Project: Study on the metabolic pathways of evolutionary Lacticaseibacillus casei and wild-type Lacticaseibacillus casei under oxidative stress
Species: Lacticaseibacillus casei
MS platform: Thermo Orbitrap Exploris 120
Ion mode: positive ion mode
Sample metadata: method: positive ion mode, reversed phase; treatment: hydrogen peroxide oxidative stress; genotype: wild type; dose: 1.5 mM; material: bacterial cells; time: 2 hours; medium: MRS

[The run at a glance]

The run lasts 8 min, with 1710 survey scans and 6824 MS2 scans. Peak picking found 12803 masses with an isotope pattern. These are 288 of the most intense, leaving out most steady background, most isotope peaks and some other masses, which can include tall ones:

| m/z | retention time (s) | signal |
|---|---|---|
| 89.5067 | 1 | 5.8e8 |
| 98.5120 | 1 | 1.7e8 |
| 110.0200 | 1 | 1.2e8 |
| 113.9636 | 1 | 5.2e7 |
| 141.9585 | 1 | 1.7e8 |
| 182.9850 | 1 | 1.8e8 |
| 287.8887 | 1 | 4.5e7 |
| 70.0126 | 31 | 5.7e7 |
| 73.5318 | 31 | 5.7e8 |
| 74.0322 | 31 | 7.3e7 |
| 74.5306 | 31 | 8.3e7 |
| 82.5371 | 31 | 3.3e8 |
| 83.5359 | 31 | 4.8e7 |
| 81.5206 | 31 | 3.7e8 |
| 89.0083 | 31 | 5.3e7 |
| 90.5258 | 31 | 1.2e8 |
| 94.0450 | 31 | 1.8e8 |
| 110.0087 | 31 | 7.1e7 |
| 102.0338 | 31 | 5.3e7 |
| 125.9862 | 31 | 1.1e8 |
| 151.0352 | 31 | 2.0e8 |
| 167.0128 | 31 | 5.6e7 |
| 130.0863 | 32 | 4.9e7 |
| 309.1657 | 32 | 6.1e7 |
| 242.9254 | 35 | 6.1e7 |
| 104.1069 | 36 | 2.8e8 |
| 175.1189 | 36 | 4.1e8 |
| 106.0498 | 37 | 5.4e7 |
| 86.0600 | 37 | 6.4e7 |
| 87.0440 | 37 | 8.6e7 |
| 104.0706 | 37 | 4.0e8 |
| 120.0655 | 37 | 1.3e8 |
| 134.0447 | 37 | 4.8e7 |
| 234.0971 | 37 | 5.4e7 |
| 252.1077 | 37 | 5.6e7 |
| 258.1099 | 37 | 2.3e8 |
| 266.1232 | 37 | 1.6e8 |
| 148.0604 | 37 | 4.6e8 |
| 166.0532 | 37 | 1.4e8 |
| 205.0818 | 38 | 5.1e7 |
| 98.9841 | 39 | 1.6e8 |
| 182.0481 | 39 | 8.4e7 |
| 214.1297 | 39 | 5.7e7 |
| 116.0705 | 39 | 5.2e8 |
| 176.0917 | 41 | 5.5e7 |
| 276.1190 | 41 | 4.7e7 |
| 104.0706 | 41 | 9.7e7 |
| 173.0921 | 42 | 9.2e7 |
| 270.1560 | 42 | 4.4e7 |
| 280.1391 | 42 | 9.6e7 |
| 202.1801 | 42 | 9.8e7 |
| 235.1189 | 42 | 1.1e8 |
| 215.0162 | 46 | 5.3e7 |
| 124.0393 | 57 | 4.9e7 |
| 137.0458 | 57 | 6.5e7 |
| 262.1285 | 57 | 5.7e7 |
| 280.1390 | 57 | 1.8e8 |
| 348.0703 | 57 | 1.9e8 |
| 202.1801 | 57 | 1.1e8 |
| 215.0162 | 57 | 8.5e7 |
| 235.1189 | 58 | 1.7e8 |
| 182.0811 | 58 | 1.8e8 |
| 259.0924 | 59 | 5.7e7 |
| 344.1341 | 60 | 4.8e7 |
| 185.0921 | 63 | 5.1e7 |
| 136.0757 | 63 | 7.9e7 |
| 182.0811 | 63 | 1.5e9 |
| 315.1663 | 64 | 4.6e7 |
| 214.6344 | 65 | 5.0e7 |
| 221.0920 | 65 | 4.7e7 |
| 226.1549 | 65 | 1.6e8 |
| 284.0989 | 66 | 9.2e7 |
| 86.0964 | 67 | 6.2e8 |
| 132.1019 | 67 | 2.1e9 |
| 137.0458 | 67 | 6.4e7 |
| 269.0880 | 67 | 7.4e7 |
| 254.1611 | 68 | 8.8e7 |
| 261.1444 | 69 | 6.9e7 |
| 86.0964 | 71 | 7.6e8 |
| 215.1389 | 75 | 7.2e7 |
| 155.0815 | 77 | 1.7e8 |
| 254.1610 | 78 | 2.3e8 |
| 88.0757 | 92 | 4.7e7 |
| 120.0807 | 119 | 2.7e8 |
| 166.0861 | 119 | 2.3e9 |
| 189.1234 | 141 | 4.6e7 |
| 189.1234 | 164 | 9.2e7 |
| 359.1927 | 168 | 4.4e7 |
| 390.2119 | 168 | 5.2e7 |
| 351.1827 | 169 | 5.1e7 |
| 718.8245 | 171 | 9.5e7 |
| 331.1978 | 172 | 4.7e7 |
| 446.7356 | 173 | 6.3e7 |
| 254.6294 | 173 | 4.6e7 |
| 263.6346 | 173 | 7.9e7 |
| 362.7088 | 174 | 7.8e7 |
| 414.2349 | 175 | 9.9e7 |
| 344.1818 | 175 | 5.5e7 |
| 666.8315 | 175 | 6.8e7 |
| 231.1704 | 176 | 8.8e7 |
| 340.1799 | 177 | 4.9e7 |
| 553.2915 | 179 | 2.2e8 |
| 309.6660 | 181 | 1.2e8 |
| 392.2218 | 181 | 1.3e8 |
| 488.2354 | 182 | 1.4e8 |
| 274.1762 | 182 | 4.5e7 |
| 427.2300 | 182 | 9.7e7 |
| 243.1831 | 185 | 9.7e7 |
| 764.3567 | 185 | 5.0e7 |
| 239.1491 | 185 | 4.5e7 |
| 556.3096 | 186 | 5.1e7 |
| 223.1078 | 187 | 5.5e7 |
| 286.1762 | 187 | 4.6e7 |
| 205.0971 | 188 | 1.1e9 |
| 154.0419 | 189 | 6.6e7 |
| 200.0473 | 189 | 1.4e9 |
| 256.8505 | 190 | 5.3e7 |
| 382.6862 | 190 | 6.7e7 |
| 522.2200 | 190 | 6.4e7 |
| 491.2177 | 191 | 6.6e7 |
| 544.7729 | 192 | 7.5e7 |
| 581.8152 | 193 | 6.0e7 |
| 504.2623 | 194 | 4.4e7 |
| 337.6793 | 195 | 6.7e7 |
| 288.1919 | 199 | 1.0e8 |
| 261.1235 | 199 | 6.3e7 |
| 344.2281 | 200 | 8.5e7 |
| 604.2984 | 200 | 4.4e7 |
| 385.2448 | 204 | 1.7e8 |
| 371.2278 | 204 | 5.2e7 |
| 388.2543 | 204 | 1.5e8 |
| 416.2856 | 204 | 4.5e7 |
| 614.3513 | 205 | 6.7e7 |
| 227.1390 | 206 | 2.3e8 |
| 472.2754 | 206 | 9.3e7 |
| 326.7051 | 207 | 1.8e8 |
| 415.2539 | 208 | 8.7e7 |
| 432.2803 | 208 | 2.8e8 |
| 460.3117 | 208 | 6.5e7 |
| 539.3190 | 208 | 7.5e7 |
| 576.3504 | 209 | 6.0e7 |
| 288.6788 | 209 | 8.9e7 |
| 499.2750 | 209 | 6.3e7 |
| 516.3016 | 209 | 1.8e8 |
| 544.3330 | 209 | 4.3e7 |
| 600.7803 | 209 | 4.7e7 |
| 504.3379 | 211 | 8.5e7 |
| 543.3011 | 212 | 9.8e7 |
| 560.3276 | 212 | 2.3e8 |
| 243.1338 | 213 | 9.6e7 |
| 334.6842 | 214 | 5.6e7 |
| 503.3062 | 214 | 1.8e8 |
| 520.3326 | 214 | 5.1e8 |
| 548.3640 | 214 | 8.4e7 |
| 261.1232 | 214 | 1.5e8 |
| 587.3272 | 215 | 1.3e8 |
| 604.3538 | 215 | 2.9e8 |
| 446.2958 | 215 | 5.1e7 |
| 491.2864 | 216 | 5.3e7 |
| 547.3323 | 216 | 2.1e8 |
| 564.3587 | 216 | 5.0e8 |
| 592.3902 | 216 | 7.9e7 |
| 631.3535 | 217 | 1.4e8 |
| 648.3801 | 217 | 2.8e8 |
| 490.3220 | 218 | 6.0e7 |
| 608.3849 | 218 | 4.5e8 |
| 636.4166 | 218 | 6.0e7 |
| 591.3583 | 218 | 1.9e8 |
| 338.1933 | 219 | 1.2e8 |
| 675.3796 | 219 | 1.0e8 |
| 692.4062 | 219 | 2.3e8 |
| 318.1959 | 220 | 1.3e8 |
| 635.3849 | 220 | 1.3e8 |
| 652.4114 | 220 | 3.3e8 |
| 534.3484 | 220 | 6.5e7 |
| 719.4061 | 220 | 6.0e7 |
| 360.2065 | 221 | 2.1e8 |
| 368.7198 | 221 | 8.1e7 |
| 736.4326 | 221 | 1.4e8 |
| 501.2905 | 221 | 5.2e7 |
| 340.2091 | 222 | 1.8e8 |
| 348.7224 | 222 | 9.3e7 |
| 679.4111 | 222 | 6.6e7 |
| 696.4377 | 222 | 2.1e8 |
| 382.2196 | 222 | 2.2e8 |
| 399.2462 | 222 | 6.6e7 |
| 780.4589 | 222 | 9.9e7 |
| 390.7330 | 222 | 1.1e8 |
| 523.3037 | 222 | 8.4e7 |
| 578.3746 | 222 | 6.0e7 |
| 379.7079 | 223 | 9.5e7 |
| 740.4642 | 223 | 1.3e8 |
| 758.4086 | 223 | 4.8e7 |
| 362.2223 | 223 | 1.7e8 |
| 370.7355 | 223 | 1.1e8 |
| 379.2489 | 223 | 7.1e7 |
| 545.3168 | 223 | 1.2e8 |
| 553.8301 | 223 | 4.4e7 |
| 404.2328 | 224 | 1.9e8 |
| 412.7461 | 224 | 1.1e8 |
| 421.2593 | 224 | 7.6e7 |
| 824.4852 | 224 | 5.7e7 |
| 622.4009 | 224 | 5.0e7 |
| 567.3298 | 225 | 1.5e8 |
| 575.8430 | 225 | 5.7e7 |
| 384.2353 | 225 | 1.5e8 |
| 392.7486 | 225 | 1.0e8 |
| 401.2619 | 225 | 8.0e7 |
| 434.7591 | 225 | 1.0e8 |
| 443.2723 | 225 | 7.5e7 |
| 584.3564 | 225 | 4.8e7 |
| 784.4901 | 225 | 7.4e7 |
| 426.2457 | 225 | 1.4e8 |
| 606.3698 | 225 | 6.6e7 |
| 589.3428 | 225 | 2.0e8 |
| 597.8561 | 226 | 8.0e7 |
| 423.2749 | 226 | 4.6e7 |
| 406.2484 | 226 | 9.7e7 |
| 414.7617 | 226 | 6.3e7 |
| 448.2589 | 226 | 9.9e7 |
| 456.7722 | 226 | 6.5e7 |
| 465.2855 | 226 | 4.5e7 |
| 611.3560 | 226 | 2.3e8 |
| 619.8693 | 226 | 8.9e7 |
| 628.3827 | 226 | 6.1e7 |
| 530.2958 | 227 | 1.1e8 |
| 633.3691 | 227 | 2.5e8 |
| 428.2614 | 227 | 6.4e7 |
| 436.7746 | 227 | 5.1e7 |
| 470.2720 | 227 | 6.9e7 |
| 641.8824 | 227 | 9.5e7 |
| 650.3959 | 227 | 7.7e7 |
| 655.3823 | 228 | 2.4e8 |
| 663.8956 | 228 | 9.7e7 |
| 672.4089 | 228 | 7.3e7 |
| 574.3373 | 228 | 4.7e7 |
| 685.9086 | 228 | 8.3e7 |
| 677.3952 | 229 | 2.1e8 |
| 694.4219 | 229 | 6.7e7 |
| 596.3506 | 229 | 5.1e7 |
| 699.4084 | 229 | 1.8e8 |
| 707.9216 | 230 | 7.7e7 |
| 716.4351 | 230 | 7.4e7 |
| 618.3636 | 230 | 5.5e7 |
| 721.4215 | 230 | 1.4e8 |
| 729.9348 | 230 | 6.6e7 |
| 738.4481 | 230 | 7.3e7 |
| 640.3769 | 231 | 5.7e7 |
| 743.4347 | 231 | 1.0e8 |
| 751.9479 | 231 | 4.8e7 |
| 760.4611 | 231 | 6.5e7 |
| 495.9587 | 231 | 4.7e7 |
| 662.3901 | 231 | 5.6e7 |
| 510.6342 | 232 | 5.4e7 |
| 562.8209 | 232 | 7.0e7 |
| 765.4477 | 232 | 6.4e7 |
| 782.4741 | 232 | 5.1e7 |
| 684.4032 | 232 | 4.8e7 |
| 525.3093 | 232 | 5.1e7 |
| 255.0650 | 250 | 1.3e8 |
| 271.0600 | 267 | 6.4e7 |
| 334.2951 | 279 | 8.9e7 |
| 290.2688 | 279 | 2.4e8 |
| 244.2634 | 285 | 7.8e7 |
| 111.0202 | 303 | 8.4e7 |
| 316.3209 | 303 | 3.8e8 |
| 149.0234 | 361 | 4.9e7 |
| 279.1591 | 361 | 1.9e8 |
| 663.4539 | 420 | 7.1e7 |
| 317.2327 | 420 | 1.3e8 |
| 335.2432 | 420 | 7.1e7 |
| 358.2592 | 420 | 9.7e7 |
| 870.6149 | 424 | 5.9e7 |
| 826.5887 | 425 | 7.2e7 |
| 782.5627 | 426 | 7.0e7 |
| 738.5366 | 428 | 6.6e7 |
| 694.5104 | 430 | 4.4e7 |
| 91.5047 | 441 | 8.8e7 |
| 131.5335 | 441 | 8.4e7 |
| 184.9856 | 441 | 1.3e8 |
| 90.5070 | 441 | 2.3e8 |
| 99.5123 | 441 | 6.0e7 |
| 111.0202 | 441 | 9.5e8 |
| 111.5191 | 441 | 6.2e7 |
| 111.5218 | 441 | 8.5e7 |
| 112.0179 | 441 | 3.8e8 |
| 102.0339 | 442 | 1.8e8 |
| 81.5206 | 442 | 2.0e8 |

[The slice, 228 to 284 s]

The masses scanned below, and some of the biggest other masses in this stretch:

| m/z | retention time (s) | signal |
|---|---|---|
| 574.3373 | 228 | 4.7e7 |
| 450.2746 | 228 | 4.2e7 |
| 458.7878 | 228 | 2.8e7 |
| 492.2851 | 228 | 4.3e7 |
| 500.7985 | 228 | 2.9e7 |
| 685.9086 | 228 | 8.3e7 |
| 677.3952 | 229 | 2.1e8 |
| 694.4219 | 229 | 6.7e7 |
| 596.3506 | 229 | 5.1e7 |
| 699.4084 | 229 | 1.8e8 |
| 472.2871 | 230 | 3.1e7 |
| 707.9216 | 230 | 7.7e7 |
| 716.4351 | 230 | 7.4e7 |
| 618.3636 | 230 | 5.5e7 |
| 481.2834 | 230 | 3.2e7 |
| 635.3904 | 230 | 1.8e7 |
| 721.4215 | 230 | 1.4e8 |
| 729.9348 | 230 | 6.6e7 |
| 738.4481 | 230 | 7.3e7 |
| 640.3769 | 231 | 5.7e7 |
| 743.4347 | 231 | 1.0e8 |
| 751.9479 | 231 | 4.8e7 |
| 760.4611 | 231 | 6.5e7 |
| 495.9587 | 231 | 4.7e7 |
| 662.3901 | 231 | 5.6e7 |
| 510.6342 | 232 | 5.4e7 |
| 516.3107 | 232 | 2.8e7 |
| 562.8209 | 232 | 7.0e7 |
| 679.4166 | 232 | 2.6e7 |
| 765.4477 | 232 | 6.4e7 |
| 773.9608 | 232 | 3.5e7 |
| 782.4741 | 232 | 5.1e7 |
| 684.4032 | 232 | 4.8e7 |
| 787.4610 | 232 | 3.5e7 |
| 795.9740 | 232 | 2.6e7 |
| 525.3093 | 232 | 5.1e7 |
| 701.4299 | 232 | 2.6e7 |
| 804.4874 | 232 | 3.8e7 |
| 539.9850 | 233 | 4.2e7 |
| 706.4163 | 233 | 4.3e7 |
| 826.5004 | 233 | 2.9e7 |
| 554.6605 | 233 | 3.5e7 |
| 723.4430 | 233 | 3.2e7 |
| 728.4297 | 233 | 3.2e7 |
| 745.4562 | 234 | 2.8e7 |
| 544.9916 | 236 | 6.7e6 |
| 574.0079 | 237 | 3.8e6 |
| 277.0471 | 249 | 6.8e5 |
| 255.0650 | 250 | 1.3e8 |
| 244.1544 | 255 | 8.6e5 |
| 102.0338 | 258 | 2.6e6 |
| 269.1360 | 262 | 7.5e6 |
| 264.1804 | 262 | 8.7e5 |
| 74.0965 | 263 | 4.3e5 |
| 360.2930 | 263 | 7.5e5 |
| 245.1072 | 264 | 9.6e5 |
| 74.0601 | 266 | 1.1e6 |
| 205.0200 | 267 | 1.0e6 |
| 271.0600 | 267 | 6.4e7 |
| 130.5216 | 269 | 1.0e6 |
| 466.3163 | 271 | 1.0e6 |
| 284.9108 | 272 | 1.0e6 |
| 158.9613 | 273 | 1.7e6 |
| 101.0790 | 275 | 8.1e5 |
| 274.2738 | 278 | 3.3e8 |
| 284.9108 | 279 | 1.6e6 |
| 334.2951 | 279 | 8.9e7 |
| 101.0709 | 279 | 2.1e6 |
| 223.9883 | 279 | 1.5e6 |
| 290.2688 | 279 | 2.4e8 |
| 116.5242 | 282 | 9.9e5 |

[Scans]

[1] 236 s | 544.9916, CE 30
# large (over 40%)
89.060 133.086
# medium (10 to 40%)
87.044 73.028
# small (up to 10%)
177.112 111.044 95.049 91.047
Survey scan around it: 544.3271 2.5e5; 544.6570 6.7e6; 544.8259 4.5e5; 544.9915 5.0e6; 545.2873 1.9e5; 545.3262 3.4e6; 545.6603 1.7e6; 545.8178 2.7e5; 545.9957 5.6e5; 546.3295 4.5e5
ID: By mass alone: 133.086 C6H13O3+, 111.044 C6H7O2+, 89.060 C4H9O2+, 87.044 C4H7O2+, 73.028 C3H5O2+. The spectrum may be mixed.

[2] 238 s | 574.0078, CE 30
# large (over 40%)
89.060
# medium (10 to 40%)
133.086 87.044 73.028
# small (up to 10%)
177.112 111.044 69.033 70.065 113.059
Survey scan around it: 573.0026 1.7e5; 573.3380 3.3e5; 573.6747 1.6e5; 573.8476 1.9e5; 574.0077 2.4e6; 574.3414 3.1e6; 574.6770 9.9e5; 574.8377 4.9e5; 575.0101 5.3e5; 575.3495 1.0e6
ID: By mass alone: 133.086 C6H13O3+, 111.044 C6H7O2+, 89.060 C4H9O2+, 87.044 C4H7O2+, 73.028 C3H5O2+. Tentative formulas, best first: C16H17NO20P+, score 0.30. The spectrum may be mixed.

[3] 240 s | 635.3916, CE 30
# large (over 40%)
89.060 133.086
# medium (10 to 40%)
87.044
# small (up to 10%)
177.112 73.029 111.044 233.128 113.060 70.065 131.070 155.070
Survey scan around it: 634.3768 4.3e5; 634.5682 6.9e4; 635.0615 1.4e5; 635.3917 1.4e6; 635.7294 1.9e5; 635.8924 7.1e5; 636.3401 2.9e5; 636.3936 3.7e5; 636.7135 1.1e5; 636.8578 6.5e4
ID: By mass alone: 133.086 C6H13O3+, 113.060 C6H9O2+, 111.044 C6H7O2+, 89.060 C4H9O2+, 87.044 C4H7O2+, 73.029 C3H5O2+, 70.065 C4H8N+.

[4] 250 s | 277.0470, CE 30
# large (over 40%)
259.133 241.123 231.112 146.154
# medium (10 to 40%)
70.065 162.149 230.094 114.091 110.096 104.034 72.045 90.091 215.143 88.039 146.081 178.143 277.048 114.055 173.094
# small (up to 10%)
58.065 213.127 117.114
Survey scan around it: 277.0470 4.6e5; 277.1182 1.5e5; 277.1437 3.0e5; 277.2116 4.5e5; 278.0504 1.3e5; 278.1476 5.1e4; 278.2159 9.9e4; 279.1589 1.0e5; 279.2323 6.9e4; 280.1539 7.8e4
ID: By mass alone: 146.081 C6H12NO3+, 114.091 C6H12NO+, 110.096 C7H12N+, 104.034 C3H6NO3+, 88.039 C3H6NO2+, 72.045 C3H6NO+, 70.065 C4H8N+, 58.065 C3H8N+. The spectrum may be mixed.

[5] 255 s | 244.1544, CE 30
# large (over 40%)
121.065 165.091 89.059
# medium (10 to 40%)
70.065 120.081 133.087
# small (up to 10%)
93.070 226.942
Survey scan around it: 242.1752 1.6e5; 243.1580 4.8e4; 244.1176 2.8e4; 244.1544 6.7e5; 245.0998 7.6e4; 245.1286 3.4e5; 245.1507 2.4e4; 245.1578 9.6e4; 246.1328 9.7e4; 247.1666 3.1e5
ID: Likely 2-[2-(2-phenoxyethoxy)ethoxy]ethanol, OCCOCCOCCOc1ccccc1 (C12H18O4, [M+NH4]+). Class: Phenol ethers.
Peaks: 165.091: C10H13O2+ (piece *CCOCCOc1ccccc1); 133.087: C6H13O3+ (piece *CCOCCOCCO); 121.065: C8H9O+ (piece *CCOc1ccccc1); 93.070: C7H9+; 89.059: C4H9O2+ (piece *CCOCCO)
Ranked candidates for C12H18O4 [M+NH4]+: 2-[2-(2-phenoxyethoxy)ethoxy]ethanol, OCCOCCOCCOc1ccccc1: 73%; not listed: 27%

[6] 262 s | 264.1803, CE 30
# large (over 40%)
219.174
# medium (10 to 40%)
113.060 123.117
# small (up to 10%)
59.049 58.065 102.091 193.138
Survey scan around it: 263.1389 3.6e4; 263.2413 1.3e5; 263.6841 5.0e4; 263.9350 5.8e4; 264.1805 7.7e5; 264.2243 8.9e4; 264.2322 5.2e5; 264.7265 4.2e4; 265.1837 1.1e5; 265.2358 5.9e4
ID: By mass alone: 102.091 C5H12NO+, 59.049 C3H7O+, 58.065 C3H8N+.

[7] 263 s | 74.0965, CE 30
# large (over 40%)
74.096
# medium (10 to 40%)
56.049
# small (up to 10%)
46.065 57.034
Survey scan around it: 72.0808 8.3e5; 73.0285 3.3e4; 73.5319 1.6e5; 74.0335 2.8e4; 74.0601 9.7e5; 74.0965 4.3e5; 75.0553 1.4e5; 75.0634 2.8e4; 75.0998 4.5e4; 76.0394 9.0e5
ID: Composition C4H12N+; not identified further. A better scan would help confirm this. The spectrum may be mixed.

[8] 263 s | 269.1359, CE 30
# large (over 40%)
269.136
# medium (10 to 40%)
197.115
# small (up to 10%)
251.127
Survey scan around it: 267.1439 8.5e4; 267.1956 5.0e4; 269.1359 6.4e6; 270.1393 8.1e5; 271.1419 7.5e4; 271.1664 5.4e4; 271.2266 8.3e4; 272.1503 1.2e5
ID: Best ion formula, uncertain: C12H22NaO5+.
Peaks: 269.136: precursor; 197.115: C9H18NaO3+ loss of C3H4O2

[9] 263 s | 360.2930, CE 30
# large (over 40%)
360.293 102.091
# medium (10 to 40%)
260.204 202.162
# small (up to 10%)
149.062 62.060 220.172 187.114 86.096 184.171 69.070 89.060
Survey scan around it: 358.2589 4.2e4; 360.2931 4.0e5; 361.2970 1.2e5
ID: By mass alone: 102.091 C5H12NO+, 86.096 C5H12N+, 69.070 C5H9+, 62.060 C2H8NO+. Tentative formulas, best first: C20H42NO2S+, score 0.19.

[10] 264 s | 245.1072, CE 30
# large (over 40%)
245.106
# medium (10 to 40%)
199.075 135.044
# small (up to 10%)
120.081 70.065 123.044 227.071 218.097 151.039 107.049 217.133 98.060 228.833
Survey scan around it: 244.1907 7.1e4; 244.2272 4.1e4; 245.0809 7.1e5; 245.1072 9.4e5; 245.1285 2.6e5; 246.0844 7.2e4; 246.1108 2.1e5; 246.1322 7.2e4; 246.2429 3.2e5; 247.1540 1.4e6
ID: By mass alone: 120.081 C8H10N+, 98.060 C5H8NO+, 70.065 C4H8N+. The spectrum may be mixed.

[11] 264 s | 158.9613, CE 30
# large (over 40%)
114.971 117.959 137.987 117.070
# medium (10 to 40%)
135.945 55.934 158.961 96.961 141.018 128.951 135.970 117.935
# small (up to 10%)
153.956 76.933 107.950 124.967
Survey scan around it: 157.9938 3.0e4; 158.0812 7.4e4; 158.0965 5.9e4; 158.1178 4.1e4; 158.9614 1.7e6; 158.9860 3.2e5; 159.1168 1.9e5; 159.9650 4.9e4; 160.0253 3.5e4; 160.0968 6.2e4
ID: Reads as salt cluster ion.

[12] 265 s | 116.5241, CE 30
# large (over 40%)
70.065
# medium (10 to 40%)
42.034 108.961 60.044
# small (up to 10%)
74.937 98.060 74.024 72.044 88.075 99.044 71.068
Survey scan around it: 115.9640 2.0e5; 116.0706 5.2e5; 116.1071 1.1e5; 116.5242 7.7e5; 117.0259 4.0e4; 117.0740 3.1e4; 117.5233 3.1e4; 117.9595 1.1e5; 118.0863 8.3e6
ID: Not annotated. The spectrum may be mixed.

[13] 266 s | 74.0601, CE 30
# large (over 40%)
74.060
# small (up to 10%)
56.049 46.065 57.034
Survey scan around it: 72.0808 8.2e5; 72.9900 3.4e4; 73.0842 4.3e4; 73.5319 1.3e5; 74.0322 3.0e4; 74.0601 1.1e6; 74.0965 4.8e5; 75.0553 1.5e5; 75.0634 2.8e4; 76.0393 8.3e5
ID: Ion C3H8NO+, likely [M+H]+ of C3H7NO; structure open.
Peaks: 74.060: precursor; 57.034: C3H5O+ loss of NH3; 56.049: C3H6N+ loss of H2O; 46.065: C2H8N+ loss of CO
Ranked candidates for C3H7NO [M+H]+: Aminoacetone, CC(=O)CN: 24%; Propanamide, CCC(N)=O: 9%; 2-aminoprop-2-en-1-ol, C=C(N)CO: 3%; not listed: 64%

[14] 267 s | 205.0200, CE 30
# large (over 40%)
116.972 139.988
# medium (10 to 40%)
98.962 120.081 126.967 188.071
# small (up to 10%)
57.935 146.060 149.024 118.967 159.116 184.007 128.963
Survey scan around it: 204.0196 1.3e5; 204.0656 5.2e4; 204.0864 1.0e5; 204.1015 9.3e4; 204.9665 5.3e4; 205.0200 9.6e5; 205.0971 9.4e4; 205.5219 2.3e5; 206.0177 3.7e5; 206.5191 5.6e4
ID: Reads as inorganic or metal-containing ion.

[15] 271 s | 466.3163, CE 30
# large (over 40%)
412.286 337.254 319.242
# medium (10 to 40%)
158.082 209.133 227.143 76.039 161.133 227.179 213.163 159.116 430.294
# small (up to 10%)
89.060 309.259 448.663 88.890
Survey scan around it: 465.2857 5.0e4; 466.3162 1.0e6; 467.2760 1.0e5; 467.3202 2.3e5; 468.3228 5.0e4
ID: Likely glycocholic acid, CC(CCC(=O)NCC(=O)O)C1CCC2C3C(O)CC4CC(O)CCC4(C)C3CC(O)C12C (C26H43NO6, [M+H]+).

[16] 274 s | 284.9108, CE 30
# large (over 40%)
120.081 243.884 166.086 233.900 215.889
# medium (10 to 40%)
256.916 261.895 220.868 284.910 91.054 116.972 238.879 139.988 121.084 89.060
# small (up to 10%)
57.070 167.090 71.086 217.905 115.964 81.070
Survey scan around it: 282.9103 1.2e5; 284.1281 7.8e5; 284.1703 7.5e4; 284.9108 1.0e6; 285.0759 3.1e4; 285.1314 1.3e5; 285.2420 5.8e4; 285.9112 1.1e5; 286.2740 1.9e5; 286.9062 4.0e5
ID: Reads as metal adduct ion. The spectrum may be mixed.

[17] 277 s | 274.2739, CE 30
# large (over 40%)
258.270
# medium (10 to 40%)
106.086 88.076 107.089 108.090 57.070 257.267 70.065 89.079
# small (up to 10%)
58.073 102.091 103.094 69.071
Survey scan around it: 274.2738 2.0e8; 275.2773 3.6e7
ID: Composition C16H36NO2+; not identified further. Much of the strong signal is not assigned to this ion.

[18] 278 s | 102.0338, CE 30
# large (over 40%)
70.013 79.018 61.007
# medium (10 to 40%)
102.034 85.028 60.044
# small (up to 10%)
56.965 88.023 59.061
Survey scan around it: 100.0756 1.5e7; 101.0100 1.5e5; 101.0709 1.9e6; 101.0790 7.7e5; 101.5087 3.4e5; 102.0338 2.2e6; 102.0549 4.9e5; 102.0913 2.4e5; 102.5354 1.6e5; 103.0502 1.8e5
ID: Unknown.

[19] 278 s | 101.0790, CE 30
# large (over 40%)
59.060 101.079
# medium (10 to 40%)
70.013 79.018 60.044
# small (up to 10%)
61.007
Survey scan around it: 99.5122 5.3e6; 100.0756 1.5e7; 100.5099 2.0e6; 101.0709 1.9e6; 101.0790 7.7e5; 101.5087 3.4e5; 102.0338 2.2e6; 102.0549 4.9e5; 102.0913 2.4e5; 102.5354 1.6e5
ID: Unassigned. The spectrum may be mixed.

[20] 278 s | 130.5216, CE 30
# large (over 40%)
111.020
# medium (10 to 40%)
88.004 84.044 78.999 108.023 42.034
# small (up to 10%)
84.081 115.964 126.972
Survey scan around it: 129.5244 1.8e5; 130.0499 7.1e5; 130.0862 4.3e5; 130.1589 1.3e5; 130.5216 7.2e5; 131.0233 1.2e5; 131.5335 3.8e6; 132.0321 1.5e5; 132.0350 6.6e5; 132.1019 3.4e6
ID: No annotation. The spectrum may be mixed.

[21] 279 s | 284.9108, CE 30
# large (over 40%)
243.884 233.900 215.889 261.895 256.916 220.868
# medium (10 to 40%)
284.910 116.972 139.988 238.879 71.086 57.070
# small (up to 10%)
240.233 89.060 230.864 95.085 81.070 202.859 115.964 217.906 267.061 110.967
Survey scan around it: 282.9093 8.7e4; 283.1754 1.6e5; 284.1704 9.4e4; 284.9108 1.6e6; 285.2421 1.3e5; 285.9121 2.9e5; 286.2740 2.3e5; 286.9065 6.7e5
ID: Reads as inorganic or metal-containing ion.

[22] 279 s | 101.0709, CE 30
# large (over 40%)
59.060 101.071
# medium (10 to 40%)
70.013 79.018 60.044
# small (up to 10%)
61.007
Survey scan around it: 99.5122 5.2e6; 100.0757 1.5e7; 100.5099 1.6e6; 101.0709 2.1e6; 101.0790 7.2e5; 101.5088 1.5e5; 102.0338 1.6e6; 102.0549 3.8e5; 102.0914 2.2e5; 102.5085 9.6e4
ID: Losses from the precursor: C2H2O to 59.060. Tentative formulas, best first: C4H9N2O+, score 0.62. If right, neutral C4H8N2O, [M+H]+. Assuming C4H9N2O+: assigned product ions: 60.044 C2H6NO+, 59.060 C2H7N2+. The spectrum may be mixed.

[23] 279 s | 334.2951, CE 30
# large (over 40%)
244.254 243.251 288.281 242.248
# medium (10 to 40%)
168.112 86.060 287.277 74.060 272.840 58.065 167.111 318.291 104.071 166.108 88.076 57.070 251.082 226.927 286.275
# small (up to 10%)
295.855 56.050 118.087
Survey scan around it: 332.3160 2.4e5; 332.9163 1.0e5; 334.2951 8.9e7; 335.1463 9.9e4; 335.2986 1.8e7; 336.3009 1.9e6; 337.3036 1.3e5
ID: Composition C18H40NO4+; not identified further. A better scan would help confirm this. Much of the strong signal is not assigned to this ion.

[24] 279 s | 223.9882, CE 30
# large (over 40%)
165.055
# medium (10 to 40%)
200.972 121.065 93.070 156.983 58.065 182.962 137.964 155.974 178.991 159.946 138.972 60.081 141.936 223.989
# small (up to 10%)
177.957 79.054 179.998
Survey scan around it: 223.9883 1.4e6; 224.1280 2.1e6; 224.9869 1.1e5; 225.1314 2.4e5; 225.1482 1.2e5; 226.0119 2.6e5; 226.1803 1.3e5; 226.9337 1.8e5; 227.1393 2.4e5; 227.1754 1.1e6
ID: Reads as iron adduct ion (FeC7H8N2O3+). A better scan would help confirm this. The spectrum may be mixed.

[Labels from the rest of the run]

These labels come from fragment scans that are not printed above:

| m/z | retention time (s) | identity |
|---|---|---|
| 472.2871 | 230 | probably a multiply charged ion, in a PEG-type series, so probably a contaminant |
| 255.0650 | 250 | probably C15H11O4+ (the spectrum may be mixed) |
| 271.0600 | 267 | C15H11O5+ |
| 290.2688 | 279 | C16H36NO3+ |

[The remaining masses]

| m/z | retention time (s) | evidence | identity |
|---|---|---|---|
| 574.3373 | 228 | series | likely a PEG-type polymer or detergent, in a series 44.026 Da apart in neutral mass |
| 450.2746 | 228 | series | likely a PEG-type polymer or detergent, in a series 44.026 Da apart in neutral mass |
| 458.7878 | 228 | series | likely a PEG-type polymer or detergent, in a series 44.026 Da apart in neutral mass |
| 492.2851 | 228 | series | likely a PEG-type polymer or detergent, in a series 44.026 Da apart in neutral mass |
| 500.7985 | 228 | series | likely a PEG-type polymer or detergent, in a series 44.026 Da apart in neutral mass |
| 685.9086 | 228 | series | likely a PEG-type polymer or detergent, in a series 44.026 Da apart in neutral mass |
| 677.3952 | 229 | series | likely a PEG-type polymer or detergent, in a series 44.026 Da apart in neutral mass |
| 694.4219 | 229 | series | likely a PEG-type polymer or detergent, in a series 44.026 Da apart in neutral mass |
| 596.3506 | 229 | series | likely a PEG-type polymer or detergent, in a series 44.026 Da apart in neutral mass |
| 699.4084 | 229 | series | likely a PEG-type polymer or detergent, in a series 44.026 Da apart in neutral mass |
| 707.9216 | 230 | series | likely a PEG-type polymer or detergent, in a series 44.026 Da apart in neutral mass |
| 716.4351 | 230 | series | likely a PEG-type polymer or detergent, in a series 44.026 Da apart in neutral mass |
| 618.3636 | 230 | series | likely a PEG-type polymer or detergent, in a series 44.026 Da apart in neutral mass |
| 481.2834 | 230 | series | likely a PEG-type polymer or detergent, in a series 44.026 Da apart in neutral mass |
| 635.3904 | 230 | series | likely a PEG-type polymer or detergent, in a series 44.026 Da apart in neutral mass |
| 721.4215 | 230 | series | likely a PEG-type polymer or detergent, in a series 44.026 Da apart in neutral mass |
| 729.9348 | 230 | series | likely a PEG-type polymer or detergent, in a series 44.026 Da apart in neutral mass |
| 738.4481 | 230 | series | likely a PEG-type polymer or detergent, in a series 44.026 Da apart in neutral mass |
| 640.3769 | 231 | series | likely a PEG-type polymer or detergent, in a series 44.026 Da apart in neutral mass |
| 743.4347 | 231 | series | likely a PEG-type polymer or detergent, in a series 44.026 Da apart in neutral mass |
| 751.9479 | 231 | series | likely a PEG-type polymer or detergent, in a series 44.026 Da apart in neutral mass |
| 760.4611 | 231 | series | likely a PEG-type polymer or detergent, in a series 44.026 Da apart in neutral mass |
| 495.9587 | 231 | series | likely a PEG-type polymer or detergent, in a series 44.026 Da apart in neutral mass |
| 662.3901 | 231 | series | likely a PEG-type polymer or detergent, in a series 44.026 Da apart in neutral mass |
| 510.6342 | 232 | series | likely a PEG-type polymer or detergent, in a series 44.026 Da apart in neutral mass |
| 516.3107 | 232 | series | likely a PEG-type polymer or detergent, in a series 44.026 Da apart in neutral mass |
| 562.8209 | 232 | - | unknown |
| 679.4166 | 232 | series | likely a PEG-type polymer or detergent, in a series 44.026 Da apart in neutral mass |
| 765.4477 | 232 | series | likely a PEG-type polymer or detergent, in a series 44.026 Da apart in neutral mass |
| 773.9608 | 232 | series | likely a PEG-type polymer or detergent, in a series 44.026 Da apart in neutral mass |
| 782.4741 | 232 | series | likely a PEG-type polymer or detergent, in a series 44.026 Da apart in neutral mass |
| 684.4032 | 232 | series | likely a PEG-type polymer or detergent, in a series 44.026 Da apart in neutral mass |
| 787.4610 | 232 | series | likely a PEG-type polymer or detergent, in a series 44.026 Da apart in neutral mass |
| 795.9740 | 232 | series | likely a PEG-type polymer or detergent, in a series 44.026 Da apart in neutral mass |
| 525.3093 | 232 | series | likely a PEG-type polymer or detergent, in a series 44.026 Da apart in neutral mass |
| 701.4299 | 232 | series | likely a PEG-type polymer or detergent, in a series 44.026 Da apart in neutral mass |
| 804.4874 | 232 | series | likely a PEG-type polymer or detergent, in a series 44.026 Da apart in neutral mass |
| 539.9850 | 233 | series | likely a PEG-type polymer or detergent, in a series 44.026 Da apart in neutral mass |
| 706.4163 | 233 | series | likely a PEG-type polymer or detergent, in a series 44.026 Da apart in neutral mass |
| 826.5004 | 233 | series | likely a PEG-type polymer or detergent, in a series 44.026 Da apart in neutral mass |
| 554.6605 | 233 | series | likely a PEG-type polymer or detergent, in a series 44.026 Da apart in neutral mass |
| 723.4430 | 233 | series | likely a PEG-type polymer or detergent, in a series 44.026 Da apart in neutral mass |
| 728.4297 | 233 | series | likely a PEG-type polymer or detergent, in a series 44.026 Da apart in neutral mass |
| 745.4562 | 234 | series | likely a PEG-type polymer or detergent, in a series 44.026 Da apart in neutral mass |
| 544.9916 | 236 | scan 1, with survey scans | probably an isotope peak of 544.6570 |
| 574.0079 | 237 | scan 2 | unknown |
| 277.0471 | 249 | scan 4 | unknown |
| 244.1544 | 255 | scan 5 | likely 2-[2-(2-phenoxyethoxy)ethoxy]ethanol, C12H18O4 [M+NH4]+, usually a lab contaminant |
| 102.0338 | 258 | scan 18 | unknown |
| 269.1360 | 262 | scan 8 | tentatively C12H22NaO5+ |
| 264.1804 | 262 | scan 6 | unknown |
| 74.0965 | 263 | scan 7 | probably C4H12N+ (the spectrum may be mixed) |
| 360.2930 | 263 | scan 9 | unknown |
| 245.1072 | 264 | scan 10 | unknown |
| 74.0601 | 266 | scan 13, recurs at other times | probably C3H7NO [M+H]+ (perhaps background, or a peak's tail) |
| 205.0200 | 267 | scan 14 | probably an inorganic or metal-containing ion |
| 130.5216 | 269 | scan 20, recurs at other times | unknown (perhaps background, or a peak's tail) |
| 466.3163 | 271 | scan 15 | likely glycocholic acid, C26H43NO6 [M+H]+ |
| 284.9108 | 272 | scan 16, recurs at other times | probably a metal adduct ion (perhaps background, or a peak's tail) |
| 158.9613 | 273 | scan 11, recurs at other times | probably a salt cluster ion (perhaps background, or a peak's tail) |
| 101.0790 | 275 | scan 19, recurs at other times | unknown (perhaps background, or a peak's tail) |
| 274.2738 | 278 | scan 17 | probably C16H36NO2+ (the spectrum may be mixed) |
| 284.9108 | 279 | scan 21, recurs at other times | probably an inorganic or metal-containing ion (perhaps background, or a peak's tail) |
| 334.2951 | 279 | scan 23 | probably C18H40NO4+ (the spectrum may be mixed) |
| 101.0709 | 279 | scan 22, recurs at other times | unknown (perhaps background, or a peak's tail) |
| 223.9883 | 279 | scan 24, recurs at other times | probably an iron adduct ion (perhaps background, or a peak's tail) |
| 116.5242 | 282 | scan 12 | unknown |